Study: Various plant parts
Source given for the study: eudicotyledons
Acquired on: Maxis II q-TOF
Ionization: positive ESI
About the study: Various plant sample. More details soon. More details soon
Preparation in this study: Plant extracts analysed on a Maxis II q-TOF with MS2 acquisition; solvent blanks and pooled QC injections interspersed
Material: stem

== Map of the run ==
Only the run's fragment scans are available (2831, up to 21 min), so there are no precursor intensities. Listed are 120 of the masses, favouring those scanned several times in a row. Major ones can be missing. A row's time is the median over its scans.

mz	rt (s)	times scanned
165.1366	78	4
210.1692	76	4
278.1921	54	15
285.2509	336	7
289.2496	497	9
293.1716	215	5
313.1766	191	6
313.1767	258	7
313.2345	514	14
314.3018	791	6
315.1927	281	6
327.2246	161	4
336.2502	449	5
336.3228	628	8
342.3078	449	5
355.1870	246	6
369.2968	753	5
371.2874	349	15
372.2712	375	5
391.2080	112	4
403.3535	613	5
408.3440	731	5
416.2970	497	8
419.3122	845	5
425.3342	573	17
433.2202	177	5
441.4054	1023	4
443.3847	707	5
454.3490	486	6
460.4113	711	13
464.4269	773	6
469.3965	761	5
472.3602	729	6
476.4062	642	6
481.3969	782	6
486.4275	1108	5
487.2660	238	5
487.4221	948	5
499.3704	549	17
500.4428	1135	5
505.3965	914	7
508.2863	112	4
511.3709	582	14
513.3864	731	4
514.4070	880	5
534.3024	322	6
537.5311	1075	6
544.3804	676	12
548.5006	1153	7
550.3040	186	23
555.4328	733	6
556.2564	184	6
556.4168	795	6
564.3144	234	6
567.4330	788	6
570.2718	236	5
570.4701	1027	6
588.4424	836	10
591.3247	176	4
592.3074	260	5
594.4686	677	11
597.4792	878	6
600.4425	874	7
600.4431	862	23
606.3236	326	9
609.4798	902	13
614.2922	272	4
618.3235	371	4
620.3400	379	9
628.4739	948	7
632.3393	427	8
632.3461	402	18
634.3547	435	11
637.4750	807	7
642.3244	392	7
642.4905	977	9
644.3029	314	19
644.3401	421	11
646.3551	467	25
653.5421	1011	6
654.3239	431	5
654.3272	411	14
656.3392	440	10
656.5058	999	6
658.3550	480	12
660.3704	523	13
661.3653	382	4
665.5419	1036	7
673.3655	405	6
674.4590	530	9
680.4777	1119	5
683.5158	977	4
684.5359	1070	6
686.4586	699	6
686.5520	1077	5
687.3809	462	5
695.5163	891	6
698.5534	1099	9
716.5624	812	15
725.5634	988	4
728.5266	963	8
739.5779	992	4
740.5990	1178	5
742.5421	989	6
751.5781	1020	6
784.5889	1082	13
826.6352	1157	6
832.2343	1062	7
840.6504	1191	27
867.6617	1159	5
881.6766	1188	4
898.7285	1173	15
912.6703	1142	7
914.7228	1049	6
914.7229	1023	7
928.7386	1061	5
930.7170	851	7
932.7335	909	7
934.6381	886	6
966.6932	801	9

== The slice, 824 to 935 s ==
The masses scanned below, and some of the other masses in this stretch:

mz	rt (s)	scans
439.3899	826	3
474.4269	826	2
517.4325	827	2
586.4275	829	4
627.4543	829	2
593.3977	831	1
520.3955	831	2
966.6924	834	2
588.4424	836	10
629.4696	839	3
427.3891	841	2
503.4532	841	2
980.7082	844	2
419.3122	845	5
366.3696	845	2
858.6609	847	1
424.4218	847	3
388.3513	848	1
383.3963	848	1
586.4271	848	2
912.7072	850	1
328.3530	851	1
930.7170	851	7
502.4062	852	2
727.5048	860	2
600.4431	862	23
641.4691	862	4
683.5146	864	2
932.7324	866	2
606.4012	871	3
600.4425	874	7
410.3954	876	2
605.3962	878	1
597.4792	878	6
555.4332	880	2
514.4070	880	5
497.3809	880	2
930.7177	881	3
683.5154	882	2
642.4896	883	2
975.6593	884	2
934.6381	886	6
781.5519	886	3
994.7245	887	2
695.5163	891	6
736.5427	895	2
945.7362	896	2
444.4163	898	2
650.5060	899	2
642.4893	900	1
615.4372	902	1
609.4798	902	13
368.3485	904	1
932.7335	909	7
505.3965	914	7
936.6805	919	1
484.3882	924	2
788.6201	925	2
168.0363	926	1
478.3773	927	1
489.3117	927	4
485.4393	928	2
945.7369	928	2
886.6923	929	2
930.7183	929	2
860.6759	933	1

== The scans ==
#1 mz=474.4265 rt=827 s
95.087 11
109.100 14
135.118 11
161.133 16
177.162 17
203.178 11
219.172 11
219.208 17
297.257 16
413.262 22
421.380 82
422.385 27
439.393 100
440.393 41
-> Low-mass fragments fit 135.118 C10H15+, 95.087 C7H11+. Ranked ion formulas (unconfirmed): C26H56N3O4+ 0.08. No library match.

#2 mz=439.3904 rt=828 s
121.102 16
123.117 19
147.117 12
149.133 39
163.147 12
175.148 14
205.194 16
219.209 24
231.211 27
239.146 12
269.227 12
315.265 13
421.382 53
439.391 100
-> The ion is C31H51O+.
Fragment ions: m/z 121.102 C9H13+; m/z 123.117 C9H15+; m/z 147.117 C11H15+; m/z 149.133 C11H17+; m/z 163.147 C12H19+; m/z 175.148 C13H19+; m/z 205.194 C15H25+; m/z 219.209 C16H27+; m/z 231.211 C17H27+; m/z 269.227 C20H29+ (loss of C11H22O); m/z 315.265 C22H35O+ (loss of C9H16); m/z 421.382 C31H49+ (loss of H2O); m/z 439.391 C31H51O+ precursor

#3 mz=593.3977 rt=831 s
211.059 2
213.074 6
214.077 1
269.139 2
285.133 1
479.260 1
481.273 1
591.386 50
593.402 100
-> Ion formula probably C32H58NaO8+. Another ion of the same compound would help confirm this.

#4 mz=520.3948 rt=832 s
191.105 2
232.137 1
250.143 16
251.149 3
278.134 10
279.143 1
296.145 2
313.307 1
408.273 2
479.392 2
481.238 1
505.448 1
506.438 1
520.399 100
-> Ion formula probably C31H54NO5+. This scan alone may not settle the call.
Fragment ions: m/z 191.105 C12H15O2+; m/z 250.143 C14H20NO3+; m/z 313.307 C20H41O2+; m/z 408.273 C23H38NO5+ (loss of C8H16); m/z 520.399 C31H54NO5+ precursor

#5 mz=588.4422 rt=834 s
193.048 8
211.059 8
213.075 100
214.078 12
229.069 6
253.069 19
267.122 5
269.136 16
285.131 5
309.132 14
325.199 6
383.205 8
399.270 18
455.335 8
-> Likely formula C32H58O8 ([M+NH4]+, ion C32H62NO8+). This scan alone may not settle the call.
Chance of each structure for C32H58O8 [M+NH4]+: tris(2-ethylhexyl) 2-acetyloxypropane-1,2,3-tricarboxylate, CCCCC(CC)COC(=O)CC(CC(=O)OCC(CC)CCCC)(OC(C)=O)C(=O)OCC(CC)CCCC (0.21); other (0.79)
Fragment ions: m/z 193.048 C10H9O4+; m/z 211.059 C10H11O5+; m/z 213.075 C10H13O5+; m/z 229.069 C10H13O6+; m/z 253.069 C12H13O6+; m/z 267.122 C14H19O5+; m/z 269.136 C14H21O5+; m/z 285.131 C14H21O6+; m/z 309.132 C16H21O6+; m/z 399.270 C22H39O6+ (loss of C10H23NO2); m/z 455.335 C26H47O6+ (loss of C6H15NO2)

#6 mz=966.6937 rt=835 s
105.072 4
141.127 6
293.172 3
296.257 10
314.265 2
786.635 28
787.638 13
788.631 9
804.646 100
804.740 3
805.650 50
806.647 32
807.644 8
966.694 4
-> Neutral losses: C6H10O5 to 804.646, C6H12O6 to 786.635. No formula scored well. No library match.

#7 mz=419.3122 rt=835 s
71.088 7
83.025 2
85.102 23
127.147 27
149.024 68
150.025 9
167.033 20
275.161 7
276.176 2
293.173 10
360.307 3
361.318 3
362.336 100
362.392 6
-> The ion is C26H43O4+. Likely class: Benzene and substituted derivatives. This scan alone may not settle the call.
Fragment ions: m/z 85.102 C6H13+; m/z 127.147 C9H19+; m/z 149.024 C8H5O3+; m/z 167.033 C8H7O4+; m/z 275.161 C17H23O3+ (loss of C9H20O); m/z 293.173 C17H25O4+ (loss of C9H18)

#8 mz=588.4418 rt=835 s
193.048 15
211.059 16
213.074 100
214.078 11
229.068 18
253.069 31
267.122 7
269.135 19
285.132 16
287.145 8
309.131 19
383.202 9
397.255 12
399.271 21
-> Likely formula C32H58O8 ([M+NH4]+, ion C32H62NO8+).
Chance of each structure for C32H58O8 [M+NH4]+: tris(2-ethylhexyl) 2-acetyloxypropane-1,2,3-tricarboxylate, CCCCC(CC)COC(=O)CC(CC(=O)OCC(CC)CCCC)(OC(C)=O)C(=O)OCC(CC)CCCC (0.29); other (0.71)
Fragment ions: m/z 193.048 C10H9O4+; m/z 211.059 C10H11O5+; m/z 213.074 C10H13O5+; m/z 229.068 C10H13O6+; m/z 253.069 C12H13O6+; m/z 267.122 C14H19O5+; m/z 269.135 C14H21O5+; m/z 285.132 C14H21O6+; m/z 309.131 C16H21O6+; m/z 399.271 C22H39O6+ (loss of C10H23NO2)

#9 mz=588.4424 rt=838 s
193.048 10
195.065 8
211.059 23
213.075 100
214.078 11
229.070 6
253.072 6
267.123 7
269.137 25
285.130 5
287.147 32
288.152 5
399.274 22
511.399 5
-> Likely formula C32H58O8 ([M+NH4]+, ion C32H62NO8+).
Chance of each structure for C32H58O8 [M+NH4]+: tris(2-ethylhexyl) 2-acetyloxypropane-1,2,3-tricarboxylate, CCCCC(CC)COC(=O)CC(CC(=O)OCC(CC)CCCC)(OC(C)=O)C(=O)OCC(CC)CCCC (0.29); other (0.71)
Fragment ions: m/z 193.048 C10H9O4+; m/z 195.065 C10H11O4+; m/z 211.059 C10H11O5+; m/z 213.075 C10H13O5+; m/z 229.070 C10H13O6+; m/z 267.123 C14H19O5+; m/z 269.137 C14H21O5+; m/z 287.147 C14H23O6+; m/z 399.274 C22H39O6+ (loss of C10H23NO2); m/z 511.399 C30H55O6+ (loss of C2H7NO2)

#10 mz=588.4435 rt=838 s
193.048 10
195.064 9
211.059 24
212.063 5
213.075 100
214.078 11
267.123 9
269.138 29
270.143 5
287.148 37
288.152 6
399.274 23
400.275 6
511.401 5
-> Likely formula C32H58O8 ([M+NH4]+, ion C32H62NO8+).
Chance of each structure for C32H58O8 [M+NH4]+: tris(2-ethylhexyl) 2-acetyloxypropane-1,2,3-tricarboxylate, CCCCC(CC)COC(=O)CC(CC(=O)OCC(CC)CCCC)(OC(C)=O)C(=O)OCC(CC)CCCC (0.29); other (0.71)
Fragment ions: m/z 193.048 C10H9O4+; m/z 195.064 C10H11O4+; m/z 211.059 C10H11O5+; m/z 213.075 C10H13O5+; m/z 267.123 C14H19O5+; m/z 269.138 C14H21O5+; m/z 287.148 C14H23O6+; m/z 399.274 C22H39O6+ (loss of C10H23NO2); m/z 511.401 C30H55O6+ (loss of C2H7NO2)

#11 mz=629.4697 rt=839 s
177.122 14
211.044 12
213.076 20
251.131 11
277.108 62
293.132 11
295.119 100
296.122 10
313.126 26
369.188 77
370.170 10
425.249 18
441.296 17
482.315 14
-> Ion formula probably C34H65N2O8+. Another ion of the same compound would help confirm this.
Fragment ions: m/z 177.122 C7H17N2O3+; m/z 211.044 C6H11O8+; m/z 213.076 C10H13O5+; m/z 277.108 C15H17O5+; m/z 295.119 C15H19O6+; m/z 313.126 C15H21O7+; m/z 441.296 C23H41N2O6+ (loss of C11H24O2)

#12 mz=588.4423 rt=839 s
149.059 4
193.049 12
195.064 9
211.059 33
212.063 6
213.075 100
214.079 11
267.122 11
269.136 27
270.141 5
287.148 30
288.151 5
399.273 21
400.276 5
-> Likely formula C32H58O8 ([M+NH4]+, ion C32H62NO8+).
Chance of each structure for C32H58O8 [M+NH4]+: tris(2-ethylhexyl) 2-acetyloxypropane-1,2,3-tricarboxylate, CCCCC(CC)COC(=O)CC(CC(=O)OCC(CC)CCCC)(OC(C)=O)C(=O)OCC(CC)CCCC (0.29); other (0.71)
Fragment ions: m/z 149.059 C9H9O2+; m/z 193.049 C10H9O4+; m/z 195.064 C10H11O4+; m/z 211.059 C10H11O5+; m/z 213.075 C10H13O5+; m/z 267.122 C14H19O5+; m/z 269.136 C14H21O5+; m/z 287.148 C14H23O6+; m/z 399.273 C22H39O6+ (loss of C10H23NO2)

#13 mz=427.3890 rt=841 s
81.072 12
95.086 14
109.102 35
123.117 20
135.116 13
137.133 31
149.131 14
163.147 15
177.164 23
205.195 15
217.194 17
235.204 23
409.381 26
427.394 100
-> Neutral losses: H2O to 409.381. Ranked ion formulas (unconfirmed): C25H51N2O3+ 0.53; C30H51O+ 0.40. If right, neutral C25H50N2O3, [M+H]+. If C25H51N2O3+: assigned product ions: 409.381 C25H49N2O2+, 217.194 C16H25+, 205.195 C15H25+, 177.164 C13H21+, 163.147 C12H19+, 149.131 C11H17+, 137.133 C10H17+, 135.116 C10H15+, 123.117 C9H15+, 109.102 C8H13+, 95.086 C7H11+, 81.072 C6H9+. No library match.

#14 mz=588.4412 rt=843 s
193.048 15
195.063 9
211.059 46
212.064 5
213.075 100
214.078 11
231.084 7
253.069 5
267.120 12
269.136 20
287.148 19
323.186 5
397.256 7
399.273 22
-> Likely formula C32H58O8 ([M+NH4]+, ion C32H62NO8+). This scan alone may not settle the call.
Chance of each structure for C32H58O8 [M+NH4]+: tris(2-ethylhexyl) 2-acetyloxypropane-1,2,3-tricarboxylate, CCCCC(CC)COC(=O)CC(CC(=O)OCC(CC)CCCC)(OC(C)=O)C(=O)OCC(CC)CCCC (0.21); other (0.79)
Fragment ions: m/z 193.048 C10H9O4+; m/z 195.063 C10H11O4+; m/z 211.059 C10H11O5+; m/z 213.075 C10H13O5+; m/z 231.084 C10H15O6+; m/z 253.069 C12H13O6+; m/z 267.120 C14H19O5+; m/z 269.136 C14H21O5+; m/z 287.148 C14H23O6+; m/z 323.186 C18H27O5+; m/z 399.273 C22H39O6+ (loss of C10H23NO2)

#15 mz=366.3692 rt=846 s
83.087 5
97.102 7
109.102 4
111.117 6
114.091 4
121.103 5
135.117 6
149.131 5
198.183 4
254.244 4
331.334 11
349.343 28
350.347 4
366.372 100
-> Tentatively the lipid FA 24:1 amide (C24H47NO, [M+H]+).
Fragment ions: m/z 83.087 C6H11+; m/z 97.102 C7H13+; m/z 109.102 C8H13+; m/z 111.117 C8H15+; m/z 114.091 C6H12NO+; m/z 121.103 C9H13+; m/z 135.117 C10H15+; m/z 149.131 C11H17+; m/z 198.183 C12H24NO+ (loss of C12H24); m/z 331.334 C24H43+ (loss of H2O + NH3); m/z 349.343 C24H45O+ (loss of NH3); m/z 366.372 C24H48NO+ precursor

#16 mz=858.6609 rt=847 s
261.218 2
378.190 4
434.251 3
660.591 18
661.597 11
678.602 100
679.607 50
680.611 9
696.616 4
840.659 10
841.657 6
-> Likely the lipid HexCer 42:2;O5 (C48H91NO11, [M+H]+).
Fragment ions: m/z 378.190 C20H28NO6+; m/z 660.591 C42H78NO4+ (loss of C6H14O7); m/z 678.602 C42H80NO5+ (loss of C6H12O6); m/z 679.607 C46H79O3+; m/z 696.616 C42H82NO6+ (loss of C6H10O5); m/z 840.659 C48H90NO10+ (loss of H2O)

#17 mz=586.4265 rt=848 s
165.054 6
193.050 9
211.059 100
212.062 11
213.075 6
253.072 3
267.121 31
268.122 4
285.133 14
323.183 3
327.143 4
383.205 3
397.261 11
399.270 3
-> Ion formula probably C32H60NO8+.
Fragment ions: m/z 165.054 C9H9O3+; m/z 193.050 C10H9O4+; m/z 211.059 C10H11O5+; m/z 213.075 C10H13O5+; m/z 267.121 C14H19O5+; m/z 285.133 C14H21O6+; m/z 397.261 C22H37O6+ (loss of C10H23NO2)

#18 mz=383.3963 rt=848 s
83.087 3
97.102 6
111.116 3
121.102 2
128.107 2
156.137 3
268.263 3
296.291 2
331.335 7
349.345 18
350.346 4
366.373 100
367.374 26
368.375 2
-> Appears at about the same time as scan 15, and together they fit one molecule, C24H47NO, as [M+H]+ there and [M+NH4]+ here. That would make the ion C24H51N2O+.
Fragment ions: m/z 97.102 C7H13+; m/z 366.373 C24H48NO+ (loss of NH3)

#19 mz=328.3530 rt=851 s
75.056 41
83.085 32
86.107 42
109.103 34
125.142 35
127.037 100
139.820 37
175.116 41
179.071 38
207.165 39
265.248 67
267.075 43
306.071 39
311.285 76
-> Low-mass fragments fit 83.085 C6H11+, 75.056 C2H7N2O+. No formula scored well. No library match.

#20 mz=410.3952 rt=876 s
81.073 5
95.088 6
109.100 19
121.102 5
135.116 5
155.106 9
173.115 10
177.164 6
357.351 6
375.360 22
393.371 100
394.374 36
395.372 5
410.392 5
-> Neutral losses: NH3 to 393.371, H2O + NH3 to 375.360. Low-mass fragments fit 121.102 C9H13+. No formula scored well. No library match.

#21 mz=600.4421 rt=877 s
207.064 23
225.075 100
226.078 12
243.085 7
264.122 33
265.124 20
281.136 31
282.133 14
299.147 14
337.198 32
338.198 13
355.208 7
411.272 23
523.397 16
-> Ion formula probably C33H62NO8+.
Fragment ions: m/z 207.064 C11H11O4+; m/z 225.075 C11H13O5+; m/z 243.085 C11H15O6+; m/z 264.122 C14H18NO4+; m/z 265.124 C18H17O2+; m/z 281.136 C15H21O5+; m/z 282.133 C14H20NO5+; m/z 299.147 C15H23O6+; m/z 355.208 C19H31O6+; m/z 411.272 C23H39O6+ (loss of C10H23NO2); m/z 523.397 C31H55O6+ (loss of C2H7NO2)

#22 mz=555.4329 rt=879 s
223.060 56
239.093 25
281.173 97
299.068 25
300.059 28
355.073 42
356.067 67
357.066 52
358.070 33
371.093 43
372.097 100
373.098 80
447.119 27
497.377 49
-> Ion formula probably C31H59N2O6+. Another ion of the same compound would help confirm this. Much of the strong signal is not assigned to this ion.

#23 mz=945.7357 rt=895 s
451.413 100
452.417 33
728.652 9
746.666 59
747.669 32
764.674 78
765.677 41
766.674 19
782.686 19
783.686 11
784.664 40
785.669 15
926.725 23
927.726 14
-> Neutral losses: H2O to 927.726, C6H10O5 to 783.686, C6H12O6 to 765.677. No formula scored well. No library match.

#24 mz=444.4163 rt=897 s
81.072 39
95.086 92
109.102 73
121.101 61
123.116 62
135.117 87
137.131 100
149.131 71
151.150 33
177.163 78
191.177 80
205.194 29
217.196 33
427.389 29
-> The ion is C30H54NO+. Likely class: Prenol lipids.
Chance of each structure: 2,3-Oxidosqualene, CC(C)=CCCC(C)=CCCC(C)=CCCC=C(C)CCC=C(C)CCC1OC1(C)C as [M+NH4]+ (0.26); CC(C)=CCCC(C)(O)C1CCC2(C)C1CCC1C3(C)CCC(N)C(C)(C)C3CCC12C as [M+H]+ (0.04); other (0.70)
Fragment ions: m/z 95.086 C7H11+; m/z 109.102 C8H13+; m/z 121.101 C9H13+; m/z 123.116 C9H15+; m/z 135.117 C10H15+; m/z 137.131 C10H17+; m/z 149.131 C11H17+; m/z 151.150 C11H19+; m/z 177.163 C13H21+; m/z 191.177 C14H23+; m/z 205.194 C15H25+; m/z 217.196 C16H25+; m/z 427.389 C30H51O+ (loss of NH3)

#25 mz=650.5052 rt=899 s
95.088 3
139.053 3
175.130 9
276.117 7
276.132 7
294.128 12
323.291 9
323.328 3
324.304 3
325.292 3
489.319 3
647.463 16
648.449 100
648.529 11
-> Ion formula probably C38H68NO7+. This scan alone may not settle the call. Much of the strong signal is not assigned to this ion.

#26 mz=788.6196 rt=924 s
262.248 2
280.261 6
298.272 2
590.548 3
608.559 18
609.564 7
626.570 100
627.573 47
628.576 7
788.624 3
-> Neutral losses: C6H10O5 to 626.570, C6H12O6 to 608.559. No formula scored well. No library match.

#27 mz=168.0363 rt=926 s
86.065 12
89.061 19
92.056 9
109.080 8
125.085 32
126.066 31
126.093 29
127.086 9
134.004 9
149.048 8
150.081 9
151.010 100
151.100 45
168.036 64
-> Neutral losses: NH3 to 151.010. No formula scored well. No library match.

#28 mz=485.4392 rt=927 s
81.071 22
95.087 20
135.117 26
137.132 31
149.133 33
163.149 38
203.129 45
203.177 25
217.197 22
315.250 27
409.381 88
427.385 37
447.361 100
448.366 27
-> Low-mass fragments fit 163.149 C12H19+, 149.133 C11H17+, 95.087 C7H11+, 81.071 C6H9+. No formula scored well. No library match.

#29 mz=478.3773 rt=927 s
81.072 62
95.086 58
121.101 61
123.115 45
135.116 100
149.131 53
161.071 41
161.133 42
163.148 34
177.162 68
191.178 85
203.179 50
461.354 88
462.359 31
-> Ranked ion formulas (unconfirmed): C31H48N3O+ 0.77; C29H49N3NaO+ 0.21. If C31H48N3O+: assigned ions: 461.354 C31H45N2O+, 203.179 C15H23+, 191.178 C14H23+, 177.162 C13H21+, 163.148 C12H19+, 161.133 C12H17+, 161.071 C9H9N2O+, 149.131 C11H17+, 135.116 C10H15+, 123.115 C9H15+, 121.101 C9H13+, 95.086 C7H11+. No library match.

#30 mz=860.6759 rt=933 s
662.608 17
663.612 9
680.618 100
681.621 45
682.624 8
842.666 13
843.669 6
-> Tentatively the lipid HexCer 42:1;O5 (C48H93NO11, [M+H]+).
Fragment ions: m/z 662.608 C42H80NO4+ (loss of C6H14O7); m/z 680.618 C42H82NO5+ (loss of C6H12O6); m/z 842.666 C48H92NO10+ (loss of H2O)

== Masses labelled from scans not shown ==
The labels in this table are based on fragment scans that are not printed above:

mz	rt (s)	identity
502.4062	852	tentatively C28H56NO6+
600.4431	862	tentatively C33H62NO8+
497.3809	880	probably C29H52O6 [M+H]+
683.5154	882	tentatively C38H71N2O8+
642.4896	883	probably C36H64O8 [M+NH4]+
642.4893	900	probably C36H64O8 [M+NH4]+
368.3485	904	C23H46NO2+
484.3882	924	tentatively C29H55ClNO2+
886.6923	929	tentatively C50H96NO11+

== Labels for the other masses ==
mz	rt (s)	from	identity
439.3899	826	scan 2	C31H51O+
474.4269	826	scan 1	no label
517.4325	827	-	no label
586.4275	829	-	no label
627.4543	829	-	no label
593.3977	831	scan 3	tentatively C32H58NaO8+
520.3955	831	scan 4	tentatively C31H54NO5+
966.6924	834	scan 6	no label
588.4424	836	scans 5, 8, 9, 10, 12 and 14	probably C32H58O8 [M+NH4]+
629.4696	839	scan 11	tentatively C34H65N2O8+
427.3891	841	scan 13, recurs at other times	no label (perhaps background, or a peak's tail)
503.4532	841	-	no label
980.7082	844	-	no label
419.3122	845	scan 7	probably C26H43O4+
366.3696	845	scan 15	tentatively FA 24:1 amide, C24H47NO [M+H]+, usually a lab contaminant
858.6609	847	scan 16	likely HexCer 42:2;O5, C48H91NO11 [M+H]+
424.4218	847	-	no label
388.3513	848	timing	probably [M+Na]+ of the molecule that gives 366.3696 (tentatively FA 24:1 amide), usually a lab contaminant
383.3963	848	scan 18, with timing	probably [M+NH4]+ of the molecule that gives 366.3696 (tentatively FA 24:1 amide), usually a lab contaminant
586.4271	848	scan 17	tentatively C32H60NO8+
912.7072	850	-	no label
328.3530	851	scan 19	no label
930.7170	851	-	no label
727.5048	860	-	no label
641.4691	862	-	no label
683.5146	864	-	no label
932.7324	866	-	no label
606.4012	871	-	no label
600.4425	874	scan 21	tentatively C33H62NO8+
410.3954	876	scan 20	no label
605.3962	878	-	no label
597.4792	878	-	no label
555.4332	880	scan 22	tentatively C31H59N2O6+ (the spectrum may be mixed)
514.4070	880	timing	probably [M+NH4]+ of the molecule that gives 497.3809 (C29H52O6)
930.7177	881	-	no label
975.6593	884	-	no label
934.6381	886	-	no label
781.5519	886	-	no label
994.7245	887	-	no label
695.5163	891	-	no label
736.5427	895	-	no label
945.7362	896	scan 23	no label
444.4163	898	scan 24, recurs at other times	C30H54NO+ (perhaps background, or a peak's tail)
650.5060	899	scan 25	tentatively C38H68NO7+ (the spectrum may be mixed)
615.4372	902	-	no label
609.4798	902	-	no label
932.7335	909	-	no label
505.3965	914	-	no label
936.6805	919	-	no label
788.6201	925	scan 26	no label
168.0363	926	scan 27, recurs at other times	no label (perhaps background, or a peak's tail)
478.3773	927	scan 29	no label
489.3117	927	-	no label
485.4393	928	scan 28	no label
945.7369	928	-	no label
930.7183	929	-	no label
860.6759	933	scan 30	tentatively HexCer 42:1;O5, C48H93NO11 [M+H]+

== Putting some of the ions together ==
- At 845 s, 3 masses probably come from one molecule, tentatively FA 24:1 amide (C24H47NO), usually a lab contaminant: 366.3696 [M+H]+, 388.3513 [M+Na]+ and 383.3963 [M+NH4]+.
- At 880 s, 2 masses probably come from one molecule, C29H52O6: 497.3809 [M+H]+ and 514.4070 [M+NH4]+.